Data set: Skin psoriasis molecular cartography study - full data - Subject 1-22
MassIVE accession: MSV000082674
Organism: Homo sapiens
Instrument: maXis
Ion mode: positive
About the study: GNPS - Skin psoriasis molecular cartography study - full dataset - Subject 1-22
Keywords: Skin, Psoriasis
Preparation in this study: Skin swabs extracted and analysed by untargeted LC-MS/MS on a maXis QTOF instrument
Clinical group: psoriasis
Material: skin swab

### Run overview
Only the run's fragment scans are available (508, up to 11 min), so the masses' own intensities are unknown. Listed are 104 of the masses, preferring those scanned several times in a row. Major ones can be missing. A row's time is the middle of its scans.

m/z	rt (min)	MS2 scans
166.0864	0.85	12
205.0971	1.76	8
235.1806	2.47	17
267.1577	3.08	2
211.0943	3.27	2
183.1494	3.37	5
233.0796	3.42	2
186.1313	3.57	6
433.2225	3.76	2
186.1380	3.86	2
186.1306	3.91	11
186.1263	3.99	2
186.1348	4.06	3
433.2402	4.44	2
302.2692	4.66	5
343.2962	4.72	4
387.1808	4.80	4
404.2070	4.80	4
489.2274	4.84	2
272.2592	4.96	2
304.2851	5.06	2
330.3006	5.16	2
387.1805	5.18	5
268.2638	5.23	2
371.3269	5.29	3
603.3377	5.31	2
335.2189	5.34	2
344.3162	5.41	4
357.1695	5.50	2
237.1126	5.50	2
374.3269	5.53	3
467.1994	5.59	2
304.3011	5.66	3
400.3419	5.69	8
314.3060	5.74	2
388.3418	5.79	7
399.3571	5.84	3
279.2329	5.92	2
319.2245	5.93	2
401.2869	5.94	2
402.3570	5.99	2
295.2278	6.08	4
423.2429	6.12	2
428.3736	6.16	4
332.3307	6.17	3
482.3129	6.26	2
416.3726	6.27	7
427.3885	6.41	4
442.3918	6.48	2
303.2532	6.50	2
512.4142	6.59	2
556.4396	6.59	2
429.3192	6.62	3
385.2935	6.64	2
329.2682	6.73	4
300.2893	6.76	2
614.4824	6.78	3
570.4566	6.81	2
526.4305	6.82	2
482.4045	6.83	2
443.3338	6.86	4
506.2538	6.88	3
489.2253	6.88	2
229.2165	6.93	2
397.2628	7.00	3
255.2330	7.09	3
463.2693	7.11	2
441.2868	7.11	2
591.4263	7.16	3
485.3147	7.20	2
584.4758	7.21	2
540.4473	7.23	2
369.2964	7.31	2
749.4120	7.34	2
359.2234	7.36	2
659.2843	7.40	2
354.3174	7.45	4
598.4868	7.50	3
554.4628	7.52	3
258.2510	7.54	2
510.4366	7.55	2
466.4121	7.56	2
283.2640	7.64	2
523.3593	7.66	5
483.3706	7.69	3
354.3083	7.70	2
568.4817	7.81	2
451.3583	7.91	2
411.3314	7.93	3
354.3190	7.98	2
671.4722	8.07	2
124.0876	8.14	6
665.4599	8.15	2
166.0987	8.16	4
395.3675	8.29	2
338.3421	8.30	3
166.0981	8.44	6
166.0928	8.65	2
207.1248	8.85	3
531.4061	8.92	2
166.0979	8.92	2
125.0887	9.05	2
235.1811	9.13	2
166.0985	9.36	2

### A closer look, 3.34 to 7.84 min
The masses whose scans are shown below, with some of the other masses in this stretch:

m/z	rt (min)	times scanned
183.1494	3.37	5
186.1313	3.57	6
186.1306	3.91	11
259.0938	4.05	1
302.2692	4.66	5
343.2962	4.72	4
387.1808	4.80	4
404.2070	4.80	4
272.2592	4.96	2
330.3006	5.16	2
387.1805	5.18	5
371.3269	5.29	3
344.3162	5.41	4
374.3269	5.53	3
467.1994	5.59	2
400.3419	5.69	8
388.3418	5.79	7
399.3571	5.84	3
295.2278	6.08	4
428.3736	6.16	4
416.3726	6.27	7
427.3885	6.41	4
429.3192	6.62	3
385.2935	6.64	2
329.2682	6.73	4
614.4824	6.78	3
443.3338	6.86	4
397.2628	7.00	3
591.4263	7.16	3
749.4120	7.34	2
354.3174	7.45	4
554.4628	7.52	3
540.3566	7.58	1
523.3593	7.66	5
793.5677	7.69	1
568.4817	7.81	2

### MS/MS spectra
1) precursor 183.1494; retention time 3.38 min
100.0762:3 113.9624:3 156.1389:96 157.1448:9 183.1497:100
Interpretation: Likely formula C10H18N2O ([M+H]+, ion C10H19N2O+).
Peak formulas, by exact mass:
  156.1389 C9H18NO+ loss of HCN
  183.1497 precursor

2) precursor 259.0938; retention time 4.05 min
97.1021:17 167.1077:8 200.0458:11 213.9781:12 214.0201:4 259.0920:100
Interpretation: Fragments with one fitting formula: 167.1077 C10H15O2+, 97.1021 C7H13+.

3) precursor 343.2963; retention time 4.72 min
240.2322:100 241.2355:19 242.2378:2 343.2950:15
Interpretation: The ion is C19H39N2O3+. Class: Carboxylic acids and derivatives.
Peak formulas, by exact mass:
  240.2322 C15H30NO+
  343.2950 precursor

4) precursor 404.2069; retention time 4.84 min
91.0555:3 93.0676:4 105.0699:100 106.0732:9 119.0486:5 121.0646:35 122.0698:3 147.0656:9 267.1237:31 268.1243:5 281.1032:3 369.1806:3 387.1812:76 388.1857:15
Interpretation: Likely formula C22H26O6 ([M+NH4]+, ion C22H30NO6+).
Possible structures for C22H26O6 [M+NH4]+ (probability):
  Cc1ccc(C2OC3COC(c4ccc(C)cc4)OC3C(C(O)CO)O2)cc1: 47%
  Cc1cccc(C2OC3COC(c4cccc(C)c4)OC3C(C(O)CO)O2)c1: 6%
  Cc1ccccc1C1OC2COC(c3ccccc3C)OC2C(C(O)CO)O1: 5%
  Cc1ccc(C2OCC(C3OC(c4ccc(C)cc4)OC3C(O)CO)O2)cc1: 4%
  other: 38%
Peak formulas, by exact mass:
  105.0699 C8H9+
  119.0486 C8H7O+
  121.0646 C8H9O+
  147.0656 C6H11O4+
  267.1237 C14H19O5+
  387.1812 C22H27O6+ loss of NH3

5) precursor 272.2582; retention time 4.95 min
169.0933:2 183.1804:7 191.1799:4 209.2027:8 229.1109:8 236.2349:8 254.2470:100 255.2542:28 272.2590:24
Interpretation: Likely formula C16H33NO2 ([M+H]+, ion C16H34NO2+).
Peak formulas, by exact mass:
  254.2470 C16H32NO+ loss of H2O
  272.2590 precursor

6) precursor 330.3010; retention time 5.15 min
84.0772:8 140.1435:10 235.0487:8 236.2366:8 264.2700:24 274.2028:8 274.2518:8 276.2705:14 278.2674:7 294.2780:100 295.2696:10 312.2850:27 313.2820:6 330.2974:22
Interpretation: The ion is C19H40NO3+.
Possible structures for C19H39NO3 [M+H]+ (probability):
  Penaresidin A, CCC(C)C(O)CCCCCCCCCCC1NC(CO)C1O: 11%
  Penaresidin B, CC(C)CC(O)CCCCCCCCCCC1NC(CO)C1O: 5%
  10-hydroxy-11-(octylamino)undecanoic acid, CCCCCCCCNCC(O)CCCCCCCCC(=O)O: 4%
  other: 80%
Peak formulas, by exact mass:
  140.1435 C9H18N+
  236.2366 C16H30N+
  264.2700 C18H34N+
  294.2780 C19H36NO+ loss of 2 H2O
  330.2974 precursor

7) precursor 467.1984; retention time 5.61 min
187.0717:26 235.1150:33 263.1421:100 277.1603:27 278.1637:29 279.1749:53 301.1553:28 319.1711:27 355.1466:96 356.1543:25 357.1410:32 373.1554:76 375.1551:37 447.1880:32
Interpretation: Level 3: C25H32ClFO5 | [M+H]+ | Clobetasol propionate or isomer | C1=C2CCC3C4CC(C)C(OC(=O)CC)(C(=O)CCl)C4(C)CC(O)C3(F)C2(C)C=CC1=O Could also be CCC(=O)OC1(C(=O)CCl)C(C)CC2C3CC=C4CC(=O)C=CC4(C)C3(F)C(O)CC21C. Class: Lipids and lipid-like molecules / Steroids and steroid derivatives.
Peak formulas, by exact mass:
  277.1603 C17H22FO2+
  357.1410 C22H23ClFO+

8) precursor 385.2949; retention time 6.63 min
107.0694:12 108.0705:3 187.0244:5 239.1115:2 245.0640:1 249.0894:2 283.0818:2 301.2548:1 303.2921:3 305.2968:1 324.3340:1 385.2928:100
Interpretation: Tentative composition C20H42NaO5+. Another ion of the same compound would help confirm this.

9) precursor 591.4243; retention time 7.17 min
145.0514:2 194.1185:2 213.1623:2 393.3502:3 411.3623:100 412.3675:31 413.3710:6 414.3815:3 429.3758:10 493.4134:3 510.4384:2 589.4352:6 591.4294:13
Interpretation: Likely formula C35H58O7 ([M+H]+, ion C35H59O7+).
Possible structures for C35H58O7 [M+H]+ (probability):
  CCC(CCC(C)C1CCC2C3C(=O)C=C4CC(OC5OC(CO)C(O)C(O)C5O)CCC4(C)C3CCC12C)C(C)C: 47%
  other: 53%
Peak formulas, by exact mass:
  411.3623 C29H47O+
  591.4294 precursor

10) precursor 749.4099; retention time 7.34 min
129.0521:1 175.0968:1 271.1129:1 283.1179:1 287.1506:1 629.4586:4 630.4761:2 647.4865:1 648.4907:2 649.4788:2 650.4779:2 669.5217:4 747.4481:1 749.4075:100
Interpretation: No annotation.

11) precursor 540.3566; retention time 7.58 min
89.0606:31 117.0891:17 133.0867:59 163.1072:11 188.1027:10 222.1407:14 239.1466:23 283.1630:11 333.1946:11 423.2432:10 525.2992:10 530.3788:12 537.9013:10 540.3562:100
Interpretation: Fragments with one fitting formula: 163.1072 C6H15N2O3+, 89.0606 C4H9O2+. Possible markers: 89.0606 (polyethylene glycol unit).

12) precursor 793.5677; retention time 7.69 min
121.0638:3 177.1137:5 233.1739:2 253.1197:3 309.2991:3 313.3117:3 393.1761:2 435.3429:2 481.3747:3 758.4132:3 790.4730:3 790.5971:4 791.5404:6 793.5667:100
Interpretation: Tentative composition C40H82NaO13+. Another ion of the same compound would help confirm this.

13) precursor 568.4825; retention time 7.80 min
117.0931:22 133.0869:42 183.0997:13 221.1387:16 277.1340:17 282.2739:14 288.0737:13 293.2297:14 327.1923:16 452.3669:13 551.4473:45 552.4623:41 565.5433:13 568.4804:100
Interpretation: Tentative composition C30H66NO8+. A better scan would help confirm this.

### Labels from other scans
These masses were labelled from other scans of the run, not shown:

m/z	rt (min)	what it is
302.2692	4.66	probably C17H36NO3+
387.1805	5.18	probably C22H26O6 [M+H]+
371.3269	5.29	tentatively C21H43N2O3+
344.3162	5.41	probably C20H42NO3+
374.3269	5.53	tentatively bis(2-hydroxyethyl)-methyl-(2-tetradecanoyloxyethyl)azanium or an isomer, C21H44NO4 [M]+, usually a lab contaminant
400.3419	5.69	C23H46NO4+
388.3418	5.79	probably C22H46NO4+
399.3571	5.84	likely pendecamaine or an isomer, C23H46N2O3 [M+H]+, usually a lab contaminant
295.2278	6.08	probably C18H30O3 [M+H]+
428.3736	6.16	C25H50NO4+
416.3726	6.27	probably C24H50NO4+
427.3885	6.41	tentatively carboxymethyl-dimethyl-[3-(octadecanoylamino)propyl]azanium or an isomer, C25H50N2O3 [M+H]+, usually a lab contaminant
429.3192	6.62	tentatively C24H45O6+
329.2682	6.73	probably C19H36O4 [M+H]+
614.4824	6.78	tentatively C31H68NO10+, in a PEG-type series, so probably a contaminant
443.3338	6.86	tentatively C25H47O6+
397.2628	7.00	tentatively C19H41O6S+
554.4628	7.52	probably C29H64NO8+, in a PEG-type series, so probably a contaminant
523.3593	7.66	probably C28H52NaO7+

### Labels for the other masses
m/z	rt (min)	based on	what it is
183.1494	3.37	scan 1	probably C10H18N2O [M+H]+
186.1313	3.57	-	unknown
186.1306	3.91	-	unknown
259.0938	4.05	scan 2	unknown
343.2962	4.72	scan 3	C19H39N2O3+
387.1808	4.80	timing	probably [M+H]+ of the molecule that gives 404.2070 (C22H26O6)
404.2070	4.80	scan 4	probably C22H26O6 [M+NH4]+
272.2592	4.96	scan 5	probably C16H33NO2 [M+H]+
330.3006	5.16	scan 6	C19H40NO3+
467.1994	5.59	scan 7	tentatively Clobetasol propionate or an isomer, C25H32ClFO5 [M+H]+
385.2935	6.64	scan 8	tentatively C20H42NaO5+
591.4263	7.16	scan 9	probably C35H58O7 [M+H]+
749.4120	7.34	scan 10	unknown
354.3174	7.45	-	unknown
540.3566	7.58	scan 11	unknown
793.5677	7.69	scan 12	tentatively C40H82NaO13+
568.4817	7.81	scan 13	tentatively C30H66NO8+

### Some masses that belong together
- At 4.80 min, 2 masses probably come from one molecule, C22H26O6: 404.2070 [M+NH4]+ and 387.1808 [M+H]+.